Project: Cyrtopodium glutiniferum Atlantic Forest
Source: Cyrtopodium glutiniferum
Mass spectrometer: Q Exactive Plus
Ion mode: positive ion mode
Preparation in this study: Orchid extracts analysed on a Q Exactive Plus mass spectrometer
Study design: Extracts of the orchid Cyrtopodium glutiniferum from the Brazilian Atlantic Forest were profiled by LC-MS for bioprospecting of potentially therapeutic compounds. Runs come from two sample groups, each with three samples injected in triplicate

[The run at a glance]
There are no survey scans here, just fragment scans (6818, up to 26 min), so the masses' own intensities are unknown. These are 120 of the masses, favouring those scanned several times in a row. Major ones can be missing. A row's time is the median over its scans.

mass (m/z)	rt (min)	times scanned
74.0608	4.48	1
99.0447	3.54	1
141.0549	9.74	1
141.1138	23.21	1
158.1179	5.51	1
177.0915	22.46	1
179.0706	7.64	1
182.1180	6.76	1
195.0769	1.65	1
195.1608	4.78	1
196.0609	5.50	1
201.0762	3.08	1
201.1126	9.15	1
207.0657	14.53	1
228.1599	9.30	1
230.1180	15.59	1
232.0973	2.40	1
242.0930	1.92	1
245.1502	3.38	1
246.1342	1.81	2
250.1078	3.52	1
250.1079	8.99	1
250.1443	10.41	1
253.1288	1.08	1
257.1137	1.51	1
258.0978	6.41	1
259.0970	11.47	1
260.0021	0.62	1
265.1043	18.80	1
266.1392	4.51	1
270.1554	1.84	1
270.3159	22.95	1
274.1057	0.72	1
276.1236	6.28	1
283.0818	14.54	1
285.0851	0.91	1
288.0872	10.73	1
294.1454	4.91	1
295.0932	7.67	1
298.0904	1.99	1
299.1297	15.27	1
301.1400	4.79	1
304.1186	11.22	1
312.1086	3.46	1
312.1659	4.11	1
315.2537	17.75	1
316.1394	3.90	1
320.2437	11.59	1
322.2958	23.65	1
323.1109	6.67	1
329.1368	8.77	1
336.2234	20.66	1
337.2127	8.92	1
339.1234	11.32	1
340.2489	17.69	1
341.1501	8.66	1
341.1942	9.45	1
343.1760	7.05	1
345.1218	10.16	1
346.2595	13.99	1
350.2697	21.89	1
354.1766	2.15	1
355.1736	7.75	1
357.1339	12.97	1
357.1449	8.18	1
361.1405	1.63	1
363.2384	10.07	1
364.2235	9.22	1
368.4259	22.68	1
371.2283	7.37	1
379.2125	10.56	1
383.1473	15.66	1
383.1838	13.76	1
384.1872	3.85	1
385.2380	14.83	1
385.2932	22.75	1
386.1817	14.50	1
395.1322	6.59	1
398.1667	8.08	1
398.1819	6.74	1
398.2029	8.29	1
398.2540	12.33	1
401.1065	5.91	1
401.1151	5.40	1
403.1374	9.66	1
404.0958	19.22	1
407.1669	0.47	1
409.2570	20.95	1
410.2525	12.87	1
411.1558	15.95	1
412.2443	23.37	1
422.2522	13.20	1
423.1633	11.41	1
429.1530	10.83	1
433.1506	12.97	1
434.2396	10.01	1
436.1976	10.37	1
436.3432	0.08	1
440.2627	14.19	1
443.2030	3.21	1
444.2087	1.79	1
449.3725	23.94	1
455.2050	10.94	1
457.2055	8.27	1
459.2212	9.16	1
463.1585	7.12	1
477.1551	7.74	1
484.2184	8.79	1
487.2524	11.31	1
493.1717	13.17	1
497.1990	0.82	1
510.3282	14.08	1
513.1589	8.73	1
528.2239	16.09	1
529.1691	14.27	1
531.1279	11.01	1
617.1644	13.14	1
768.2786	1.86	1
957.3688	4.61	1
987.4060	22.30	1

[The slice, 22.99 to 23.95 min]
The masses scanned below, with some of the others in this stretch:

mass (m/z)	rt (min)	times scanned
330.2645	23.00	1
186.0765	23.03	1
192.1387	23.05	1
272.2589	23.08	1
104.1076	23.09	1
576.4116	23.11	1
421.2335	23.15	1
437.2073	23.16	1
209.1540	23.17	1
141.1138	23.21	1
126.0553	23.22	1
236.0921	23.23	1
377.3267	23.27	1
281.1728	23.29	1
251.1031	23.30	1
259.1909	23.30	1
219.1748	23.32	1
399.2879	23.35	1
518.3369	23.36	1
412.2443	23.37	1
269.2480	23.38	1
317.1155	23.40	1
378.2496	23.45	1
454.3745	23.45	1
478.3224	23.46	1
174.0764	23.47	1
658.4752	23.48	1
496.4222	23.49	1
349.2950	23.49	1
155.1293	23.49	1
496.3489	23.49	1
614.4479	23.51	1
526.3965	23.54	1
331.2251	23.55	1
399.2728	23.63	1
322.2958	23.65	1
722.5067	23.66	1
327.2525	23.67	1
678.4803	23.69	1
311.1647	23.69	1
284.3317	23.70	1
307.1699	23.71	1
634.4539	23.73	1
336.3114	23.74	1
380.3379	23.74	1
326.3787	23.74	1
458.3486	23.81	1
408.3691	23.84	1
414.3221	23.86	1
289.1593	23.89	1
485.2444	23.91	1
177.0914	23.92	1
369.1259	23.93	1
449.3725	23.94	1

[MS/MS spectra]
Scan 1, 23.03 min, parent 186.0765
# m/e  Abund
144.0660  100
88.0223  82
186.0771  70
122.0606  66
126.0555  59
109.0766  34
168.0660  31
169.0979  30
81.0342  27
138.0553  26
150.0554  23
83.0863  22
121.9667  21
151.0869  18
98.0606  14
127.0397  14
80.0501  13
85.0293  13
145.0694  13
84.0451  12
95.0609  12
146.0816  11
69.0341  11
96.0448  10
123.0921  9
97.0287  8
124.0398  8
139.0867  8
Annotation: The ion is C8H12NO4+. Confidence 1.00.
Peak assignments:
  69.0341: C4H5O+
  80.0501: C5H6N+
  81.0342: C5H5O+
  83.0863: C6H11+
  84.0451: C4H6NO+
  85.0293: C4H5O2+
  96.0448: C5H6NO+ (C3H6O3 lost)
  97.0287: C5H5O2+ (C3H7NO2 lost)
  98.0606: C5H8NO+ (C3H4O3 lost)
  122.0606: C7H8NO+ (CH2O2 + H2O lost)
  124.0398: C6H6NO2+ (C2H6O2 lost)
  126.0555: C6H8NO2+ (C2H4O2 lost)
  127.0397: C6H7O3+ (C2H5NO lost)
  138.0553: C7H8NO2+ (CH4O2 lost)
  144.0660: C6H10NO3+ (C2H2O lost)
  150.0554: C8H8NO2+ (2 H2O lost)
  168.0660: C8H10NO3+ (H2O lost)
  186.0771: C8H12NO4+ (precursor)

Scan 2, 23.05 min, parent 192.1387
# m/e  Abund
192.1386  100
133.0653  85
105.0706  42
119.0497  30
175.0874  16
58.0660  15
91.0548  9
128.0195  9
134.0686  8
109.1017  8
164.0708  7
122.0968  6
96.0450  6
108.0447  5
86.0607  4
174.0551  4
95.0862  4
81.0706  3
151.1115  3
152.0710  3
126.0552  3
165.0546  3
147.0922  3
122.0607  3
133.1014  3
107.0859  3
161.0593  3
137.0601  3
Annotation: The ion is C12H18NO+. Confidence 0.99.
Peak assignments:
  58.0660: C3H8N+
  86.0607: C4H8NO+
  91.0548: C7H7+
  95.0862: C7H11+ (C5H7NO lost)
  96.0450: C5H6NO+ (C7H12 lost)
  105.0706: C8H9+ (C4H9NO lost)
  108.0447: C6H6NO+ (C6H12 lost)
  109.1017: C8H13+ (C4H5NO lost)
  119.0497: C8H7O+ (C4H11N lost)
  122.0968: C8H12N+ (C4H6O lost)
  133.0653: C9H9O+ (C3H9N lost)
  192.1386: C12H18NO+ (precursor)

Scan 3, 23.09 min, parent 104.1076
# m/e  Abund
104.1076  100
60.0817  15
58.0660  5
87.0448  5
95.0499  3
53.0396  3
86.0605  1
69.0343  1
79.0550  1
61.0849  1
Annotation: Best structure, with high confidence: Choline, C[N+](C)(C)CCO (C5H14NO, [M]+). Confidence 0.96. Likely class: Organonitrogen compounds.
Peak assignments:
  53.0396: C4H5+
  58.0660: C3H8N+ dimethyliminium
  60.0817: C3H10N+ protonated trimethylamine
  104.1076: C5H14NO+ (precursor)
Structure candidates for C5H14NO [M]+, most likely first:
  Choline, C[N+](C)(C)CCO (96%)
  other (4%)

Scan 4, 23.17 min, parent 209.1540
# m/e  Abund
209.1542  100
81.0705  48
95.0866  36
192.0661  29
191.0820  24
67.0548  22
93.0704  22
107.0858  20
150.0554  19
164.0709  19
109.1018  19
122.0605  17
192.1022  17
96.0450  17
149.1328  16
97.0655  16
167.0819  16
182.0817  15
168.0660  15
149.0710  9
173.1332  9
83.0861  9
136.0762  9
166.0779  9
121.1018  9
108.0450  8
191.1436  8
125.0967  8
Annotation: The ion is C13H21O2+. Confidence 0.99.
Peak assignments:
  67.0548: C5H7+
  81.0705: C6H9+
  83.0861: C6H11+
  93.0704: C7H9+
  95.0866: C7H11+
  97.0655: C6H9O+
  107.0858: C8H11+
  109.1018: C8H13+
  121.1018: C9H13+ (C4H8O2 lost)
  125.0967: C8H13O+ (C5H8O lost)
  149.1328: C11H17+ (C2H4O2 lost)
  173.1332: C13H17+ (2 H2O lost)
  191.1436: C13H19O+ (H2O lost)
  209.1542: C13H21O2+ (precursor)

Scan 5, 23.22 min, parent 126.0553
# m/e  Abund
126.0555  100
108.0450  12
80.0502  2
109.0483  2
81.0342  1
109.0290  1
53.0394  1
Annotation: The ion is C6H8NO2+. Confidence 1.00.
Peak assignments:
  53.0394: C4H5+ (C2H3NO2 lost)
  80.0502: C5H6N+ (CH2O2 lost)
  81.0342: C5H5O+ (CH3NO lost)
  108.0450: C6H6NO+ (H2O lost)
  109.0290: C6H5O2+ (NH3 lost)
  126.0555: C6H8NO2+ (precursor)

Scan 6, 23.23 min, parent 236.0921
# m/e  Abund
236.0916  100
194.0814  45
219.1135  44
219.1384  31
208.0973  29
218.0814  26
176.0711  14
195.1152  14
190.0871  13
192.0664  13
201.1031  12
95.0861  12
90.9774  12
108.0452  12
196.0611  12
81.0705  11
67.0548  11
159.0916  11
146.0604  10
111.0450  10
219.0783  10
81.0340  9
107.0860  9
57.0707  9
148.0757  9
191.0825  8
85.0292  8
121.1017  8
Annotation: The ion is C12H14NO4+. Confidence 0.99.
Peak assignments:
  57.0707: C4H9+
  67.0548: C5H7+
  81.0340: C5H5O+
  81.0705: C6H9+
  85.0292: C4H5O2+
  95.0861: C7H11+
  107.0860: C8H11+
  108.0452: C6H6NO+
  111.0450: C6H7O2+
  121.1017: C9H13+
  146.0604: C9H8NO+ (C3H6O3 lost)
  148.0757: C9H10NO+ (C3H4O3 lost)
  176.0711: C10H10NO2+ (C2H4O2 lost)
  190.0871: C11H12NO2+ (CH2O2 lost)
  192.0664: C10H10NO3+ (C2H4O lost)
  194.0814: C10H12NO3+ (C2H2O lost)
  196.0611: C9H10NO4+ (C3H4 lost)
  208.0973: C11H14NO3+ (CO lost)
  218.0814: C12H12NO3+ (H2O lost)
  236.0916: C12H14NO4+ (precursor)

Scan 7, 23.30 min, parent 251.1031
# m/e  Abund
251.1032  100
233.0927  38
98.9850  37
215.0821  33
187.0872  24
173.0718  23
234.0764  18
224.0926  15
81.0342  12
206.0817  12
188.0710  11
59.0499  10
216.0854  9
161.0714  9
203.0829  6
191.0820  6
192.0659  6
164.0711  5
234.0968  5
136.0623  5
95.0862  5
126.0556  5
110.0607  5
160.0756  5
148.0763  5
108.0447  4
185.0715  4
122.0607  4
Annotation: The ion is C12H15N2O4+. Confidence 0.97.
Peak assignments:
  59.0499: C3H7O+
  81.0342: C5H5O+
  95.0862: C7H11+
  108.0447: C6H6NO+
  110.0607: C6H8NO+
  122.0607: C7H8NO+
  126.0556: C6H8NO2+
  148.0763: C9H10NO+
  160.0756: C10H10NO+ (C2H5NO3 lost)
  161.0714: C9H9N2O+ (C3H6O3 lost)
  164.0711: C9H10NO2+ (C3H5NO2 lost)
  173.0718: C10H9N2O+ (C2H6O3 lost)
  185.0715: C11H9N2O+
  187.0872: C11H11N2O+ (CH2O2 + H2O lost)
  188.0710: C11H10NO2+ (CH5NO2 lost)
  191.0820: C10H11N2O2+ (C2H4O2 lost)
  192.0659: C10H10NO3+ (C2H5NO lost)
  203.0829: C11H11N2O2+ (CH4O2 lost)
  206.0817: C11H12NO3+ (CH3NO lost)
  215.0821: C12H11N2O2+ (2 H2O lost)
  224.0926: C11H14NO4+ (HCN lost)
  233.0927: C12H13N2O3+ (H2O lost)
  234.0764: C12H12NO4+ (NH3 lost)
  251.1032: C12H15N2O4+ (precursor)

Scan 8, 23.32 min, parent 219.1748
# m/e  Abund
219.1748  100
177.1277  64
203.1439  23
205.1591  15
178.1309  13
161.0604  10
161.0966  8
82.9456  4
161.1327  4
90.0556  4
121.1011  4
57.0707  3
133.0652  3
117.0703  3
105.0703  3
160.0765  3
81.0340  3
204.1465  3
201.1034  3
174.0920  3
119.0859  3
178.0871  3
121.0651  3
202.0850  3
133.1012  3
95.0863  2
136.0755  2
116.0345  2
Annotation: The ion is C15H23O+. Confidence 1.00.
Peak assignments:
  57.0707: C4H9+
  81.0340: C5H5O+
  105.0703: C8H9+
  117.0703: C9H9+
  119.0859: C9H11+
  121.0651: C8H9O+ (C7H14 lost)
  121.1011: C9H13+ (C6H10O lost)
  133.0652: C9H9O+ (C6H14 lost)
  133.1012: C10H13+ (C5H10O lost)
  161.0966: C11H13O+ (C4H10 lost)
  161.1327: C12H17+ (C3H6O lost)
  177.1277: C12H17O+ (C3H6 lost)
  203.1439: C14H19O+ (CH4 lost)
  205.1591: C14H21O+ (CH2 lost)
  219.1748: C15H23O+ (precursor)
Structure candidates for C15H24O2 [M+H-H2O]+, most likely first:
  3,5-Di-tert-butyl-4-hydroxybenzyl alcohol, CC(C)(C)c1cc(CO)cc(C(C)(C)C)c1O (14%)
  other (86%)

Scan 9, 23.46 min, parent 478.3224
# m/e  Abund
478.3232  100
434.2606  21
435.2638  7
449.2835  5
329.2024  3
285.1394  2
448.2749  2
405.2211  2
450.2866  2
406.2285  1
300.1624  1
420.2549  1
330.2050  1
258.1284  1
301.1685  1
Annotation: [M+H]+ of C33H39N3; best candidate, uncertain: CCN=C1C=CC(=C(c2ccc(N(CC)CC)cc2)c2ccc(N(CC)CC)cc2)c2ccccc21. Confidence 0.53.
Peak assignments:
  285.1394: C20H17N2+
  329.2024: C23H25N2+
  434.2606: C30H32N3+ (C3H8 lost)
  478.3232: C33H40N3+ (precursor)
Structure candidates, most likely first:
  CCN=C1C=CC(=C(c2ccc(N(CC)CC)cc2)c2ccc(N(CC)CC)cc2)c2ccccc21 as [M+H]+ (53%)
  cascade blue, CCNc1cc(C(=C2C=CC(=[N+](CC)CC)C=C2)c2ccc(N(CC)CC)cc2)cc2ccccc12 as [M]+ (8%)
  CCN=C1C=C(c2ccc(N(CC)CC)cc2)C(=Cc2ccc(N(CC)CC)cc2)c2ccccc21 as [M+H]+ (6%)
  other (33%)

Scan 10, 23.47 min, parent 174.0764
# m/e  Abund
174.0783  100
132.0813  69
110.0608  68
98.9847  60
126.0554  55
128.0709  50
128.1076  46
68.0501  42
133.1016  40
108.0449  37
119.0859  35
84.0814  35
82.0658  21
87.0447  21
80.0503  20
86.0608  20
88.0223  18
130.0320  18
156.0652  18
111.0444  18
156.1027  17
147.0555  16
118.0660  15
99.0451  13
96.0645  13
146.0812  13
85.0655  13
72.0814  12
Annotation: Ion formula probably C7H12NO4+. Confidence 0.76.
Peak assignments:
  68.0501: C4H6N+
  72.0814: C4H10N+
  80.0503: C5H6N+ (C2H6O4 lost)
  82.0658: C5H8N+ (C2H4O4 lost)
  84.0814: C5H10N+ (C2H2O4 lost)
  85.0655: C5H9O+ (C2H3NO3 lost)
  86.0608: C4H8NO+ (C3H4O3 lost)
  87.0447: C4H7O2+ (C3H5NO2 lost)
  99.0451: C5H7O2+ (C2H5NO2 lost)
  108.0449: C6H6NO+
  110.0608: C6H8NO+ (CH2O2 + H2O lost)
  111.0444: C6H7O2+ (CH5NO2 lost)
  126.0554: C6H8NO2+ (CH4O2 lost)
  128.0709: C6H10NO2+ (CH2O2 lost)
  146.0812: C6H12NO3+ (CO lost)
  174.0783: C7H12NO4+ (precursor)

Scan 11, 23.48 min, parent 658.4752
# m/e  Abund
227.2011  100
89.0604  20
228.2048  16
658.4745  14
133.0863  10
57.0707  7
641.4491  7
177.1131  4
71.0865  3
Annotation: Tentatively CCCCCCCCCCCC(=O)OCCOCCOCCOCCOCCOCCOCCOCCOCCOCCO or a related isomer (C32H64O12, [M+NH4]+). Confidence 0.69.
Peak assignments:
  57.0707: C4H9+
  89.0604: C4H9O2+
  133.0863: C6H13O3+
  227.2011: C14H27O2+
  641.4491: C32H65O12+ (NH3 lost)
  658.4745: C32H68NO12+ (precursor)

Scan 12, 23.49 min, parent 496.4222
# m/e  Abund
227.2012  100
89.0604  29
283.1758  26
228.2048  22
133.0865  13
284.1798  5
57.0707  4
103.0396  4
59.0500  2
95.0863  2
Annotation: Tentatively 3,6,9,12,15,18-Hexaoxadotriacontan-1-ol, CCCCCCCCCCCCCCOCCOCCOCCOCCOCCOCCO or a related isomer (C26H54O7, [M+NH4]+). Confidence 0.51. Likely class: Organooxygen compounds.
Peak assignments:
  227.2012: C14H27O2+
  283.1758: C12H27O7+
Structure candidates for C26H54O7 [M+NH4]+, most likely first:
  3,6,9,12,15,18-Hexaoxadotriacontan-1-ol, CCCCCCCCCCCCCCOCCOCCOCCOCCOCCOCCO (41%)
  other (59%)

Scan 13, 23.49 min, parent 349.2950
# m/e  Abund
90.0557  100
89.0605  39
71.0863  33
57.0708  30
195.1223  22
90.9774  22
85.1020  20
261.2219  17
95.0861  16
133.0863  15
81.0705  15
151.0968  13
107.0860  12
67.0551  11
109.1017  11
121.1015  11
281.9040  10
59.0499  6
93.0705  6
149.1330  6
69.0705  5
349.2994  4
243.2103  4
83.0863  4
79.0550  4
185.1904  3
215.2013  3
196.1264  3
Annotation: Small ions: 149.1330 C11H17+, 133.0863 C6H13O3+, 121.1015 C9H13+, 109.1017 C8H13+, 107.0860 C8H11+, 95.0861 C7H11+, 93.0705 C7H9+, 90.0557 C3H8NO2+, 89.0605 C4H9O2+, 85.1020 C6H13+, 81.0705 C6H9+, 71.0863 C5H11+, 69.0705 C5H9+, 67.0551 C5H7+, 59.0499 C3H7O+. Commonly read as 133.0863 (polyethylene glycol unit), 89.0605 (polyethylene glycol unit), though other structures fit.

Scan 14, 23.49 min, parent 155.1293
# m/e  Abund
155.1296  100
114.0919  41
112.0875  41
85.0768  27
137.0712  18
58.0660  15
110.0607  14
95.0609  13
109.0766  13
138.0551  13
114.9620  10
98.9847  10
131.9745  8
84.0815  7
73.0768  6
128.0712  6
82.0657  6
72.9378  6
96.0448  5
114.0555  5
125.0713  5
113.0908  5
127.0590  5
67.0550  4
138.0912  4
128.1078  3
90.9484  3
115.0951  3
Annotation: Likely formula C7H14N4 ([M+H]+, ion C7H15N4+).

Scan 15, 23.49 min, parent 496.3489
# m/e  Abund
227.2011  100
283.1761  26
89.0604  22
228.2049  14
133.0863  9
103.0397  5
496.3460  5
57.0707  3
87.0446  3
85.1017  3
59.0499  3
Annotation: Tentatively CCCCCCCCCCCC(=O)OCCOCCOCCOCCOCCOCC(=O)O or a related isomer (C24H46O9, [M+NH4]+). Confidence 0.60.
Peak assignments:
  89.0604: C4H9O2+
  103.0397: C4H7O3+
  133.0863: C6H13O3+
  227.2011: C14H27O2+
  283.1761: C12H27O7+
  496.3460: C24H50NO9+ (precursor)

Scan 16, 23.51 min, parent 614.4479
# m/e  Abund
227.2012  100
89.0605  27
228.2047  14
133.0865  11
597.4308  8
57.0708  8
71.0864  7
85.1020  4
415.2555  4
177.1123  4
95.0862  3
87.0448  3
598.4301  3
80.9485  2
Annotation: Tentatively CCCCCCCCCCCC(=O)OCCOCCOCCOCCOCCOCCOCCOCCOCCO or a related isomer (C30H60O11, [M+NH4]+). Confidence 0.61.
Peak assignments:
  57.0708: C4H9+
  71.0864: C5H11+
  85.1020: C6H13+
  89.0605: C4H9O2+
  133.0865: C6H13O3+
  227.2012: C14H27O2+
  415.2555: C18H39O10+

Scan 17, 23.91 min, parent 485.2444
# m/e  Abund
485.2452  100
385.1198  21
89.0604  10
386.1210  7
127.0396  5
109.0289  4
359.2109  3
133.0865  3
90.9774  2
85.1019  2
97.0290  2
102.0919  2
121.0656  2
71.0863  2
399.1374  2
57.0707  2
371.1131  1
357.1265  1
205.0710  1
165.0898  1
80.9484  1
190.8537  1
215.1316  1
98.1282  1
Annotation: Ion formula probably C30H33N2O4+. Confidence 0.70.
Peak assignments:
  57.0707: C4H9+
  71.0863: C5H11+
  85.1019: C6H13+
  97.0290: C5H5O2+
  102.0919: C5H12NO+
  109.0289: C6H5O2+
  121.0656: C8H9O+
  127.0396: C6H7O3+
  385.1198: C23H17N2O4+
  485.2452: C30H33N2O4+ (precursor)

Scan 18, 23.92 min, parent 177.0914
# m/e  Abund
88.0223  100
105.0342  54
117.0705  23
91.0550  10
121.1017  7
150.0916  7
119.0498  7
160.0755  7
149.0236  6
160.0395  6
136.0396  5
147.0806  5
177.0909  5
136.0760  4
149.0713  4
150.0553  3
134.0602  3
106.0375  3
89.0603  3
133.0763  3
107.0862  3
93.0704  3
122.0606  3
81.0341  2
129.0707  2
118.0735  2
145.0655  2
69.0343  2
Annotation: The ion is C11H13O2+.

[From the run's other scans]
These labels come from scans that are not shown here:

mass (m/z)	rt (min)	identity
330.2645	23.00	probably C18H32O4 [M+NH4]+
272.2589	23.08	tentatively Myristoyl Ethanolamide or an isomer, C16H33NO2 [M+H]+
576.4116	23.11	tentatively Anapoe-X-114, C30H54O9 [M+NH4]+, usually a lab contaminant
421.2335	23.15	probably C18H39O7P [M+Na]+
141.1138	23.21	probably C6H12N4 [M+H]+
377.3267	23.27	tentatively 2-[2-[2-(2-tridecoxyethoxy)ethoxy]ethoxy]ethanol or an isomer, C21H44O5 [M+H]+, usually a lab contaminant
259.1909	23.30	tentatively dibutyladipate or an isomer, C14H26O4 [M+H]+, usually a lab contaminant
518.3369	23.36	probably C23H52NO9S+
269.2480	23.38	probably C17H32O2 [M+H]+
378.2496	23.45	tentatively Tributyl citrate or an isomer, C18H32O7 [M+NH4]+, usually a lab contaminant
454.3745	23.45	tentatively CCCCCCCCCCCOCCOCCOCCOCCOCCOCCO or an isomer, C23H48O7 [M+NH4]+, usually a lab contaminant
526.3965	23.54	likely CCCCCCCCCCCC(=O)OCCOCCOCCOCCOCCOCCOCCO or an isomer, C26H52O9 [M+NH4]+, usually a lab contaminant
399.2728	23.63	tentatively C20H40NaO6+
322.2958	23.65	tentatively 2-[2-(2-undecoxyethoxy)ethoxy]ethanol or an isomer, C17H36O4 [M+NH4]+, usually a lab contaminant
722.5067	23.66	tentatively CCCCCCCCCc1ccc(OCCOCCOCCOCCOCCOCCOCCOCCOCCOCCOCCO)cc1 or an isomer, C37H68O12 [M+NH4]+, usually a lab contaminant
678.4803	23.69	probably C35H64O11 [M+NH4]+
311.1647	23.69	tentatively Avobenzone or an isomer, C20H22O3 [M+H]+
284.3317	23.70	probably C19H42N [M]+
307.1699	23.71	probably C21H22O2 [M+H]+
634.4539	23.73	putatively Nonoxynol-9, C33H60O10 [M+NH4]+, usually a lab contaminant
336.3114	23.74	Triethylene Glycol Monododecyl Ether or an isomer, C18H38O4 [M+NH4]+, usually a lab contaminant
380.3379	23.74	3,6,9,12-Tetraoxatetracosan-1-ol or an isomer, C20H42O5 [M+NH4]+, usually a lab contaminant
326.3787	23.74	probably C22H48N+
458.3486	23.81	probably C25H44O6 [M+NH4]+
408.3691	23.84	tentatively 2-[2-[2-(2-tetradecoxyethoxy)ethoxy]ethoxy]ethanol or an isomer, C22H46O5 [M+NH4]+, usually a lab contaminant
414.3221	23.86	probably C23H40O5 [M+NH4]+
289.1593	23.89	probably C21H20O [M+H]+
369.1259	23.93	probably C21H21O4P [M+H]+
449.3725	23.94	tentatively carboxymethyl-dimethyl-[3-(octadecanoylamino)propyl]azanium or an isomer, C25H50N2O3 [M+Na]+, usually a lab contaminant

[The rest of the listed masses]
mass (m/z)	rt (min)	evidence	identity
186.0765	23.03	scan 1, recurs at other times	C8H12NO4+ (perhaps background, or a peak's tail)
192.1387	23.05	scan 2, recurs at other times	C12H18NO+ (perhaps background, or a peak's tail)
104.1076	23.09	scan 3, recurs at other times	Choline, C5H14NO [M]+ (perhaps background, or a peak's tail)
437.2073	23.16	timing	probably [M+K]+ of the molecule that gives 421.2335 (C18H39O7P)
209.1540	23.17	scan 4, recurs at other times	C13H21O2+ (perhaps background, or a peak's tail)
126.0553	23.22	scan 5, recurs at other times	C6H8NO2+ (perhaps background, or a peak's tail)
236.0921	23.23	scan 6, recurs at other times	C12H14NO4+ (perhaps background, or a peak's tail)
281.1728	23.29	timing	probably [M+Na]+ of the molecule that gives 259.1909 (tentatively dibutyladipate or an isomer), usually a lab contaminant
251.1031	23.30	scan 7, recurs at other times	C12H15N2O4+ (perhaps background, or a peak's tail)
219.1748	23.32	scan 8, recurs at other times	C15H23O+ (perhaps background, or a peak's tail)
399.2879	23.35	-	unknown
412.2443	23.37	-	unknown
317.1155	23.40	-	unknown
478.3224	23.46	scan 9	tentatively CCN=C1C=CC(=C(c2ccc(N(CC)CC)cc2)c2ccc(N(CC)CC)cc2)c2ccccc21, C33H39N3 [M+H]+, usually a lab contaminant
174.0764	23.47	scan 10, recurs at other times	tentatively C7H12NO4+ (perhaps background, or a peak's tail)
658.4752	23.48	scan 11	tentatively CCCCCCCCCCCC(=O)OCCOCCOCCOCCOCCOCCOCCOCCOCCOCCO or an isomer, C32H64O12 [M+NH4]+, usually a lab contaminant
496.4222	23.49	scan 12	tentatively 3,6,9,12,15,18-Hexaoxadotriacontan-1-ol or an isomer, C26H54O7 [M+NH4]+, usually a lab contaminant
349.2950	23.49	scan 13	unknown
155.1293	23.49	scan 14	probably C7H14N4 [M+H]+
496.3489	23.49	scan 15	tentatively CCCCCCCCCCCC(=O)OCCOCCOCCOCCOCCOCC(=O)O or an isomer, C24H46O9 [M+NH4]+, usually a lab contaminant
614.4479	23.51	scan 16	tentatively CCCCCCCCCCCC(=O)OCCOCCOCCOCCOCCOCCOCCOCCOCCO or an isomer, C30H60O11 [M+NH4]+, usually a lab contaminant
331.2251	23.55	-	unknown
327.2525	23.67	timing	probably [M+Na]+ of the molecule that gives 322.2958 (tentatively 2-[2-(2-undecoxyethoxy)ethoxy]ethanol or an isomer), usually a lab contaminant
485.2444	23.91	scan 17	tentatively C30H33N2O4+
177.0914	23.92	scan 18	probably C11H13O2+

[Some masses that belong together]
- At 23.15 min, 2 masses probably come from one molecule, C18H39O7P: 421.2335 [M+Na]+ and 437.2073 [M+K]+.
- At 23.30 min, 2 masses probably come from one molecule, tentatively dibutyladipate or an isomer (C14H26O4), usually a lab contaminant: 259.1909 [M+H]+ and 281.1728 [M+Na]+.
- At 23.65 min, 2 masses probably come from one molecule, tentatively 2-[2-(2-undecoxyethoxy)ethoxy]ethanol or an isomer (C17H36O4), usually a lab contaminant: 322.2958 [M+NH4]+ and 327.2525 [M+Na]+.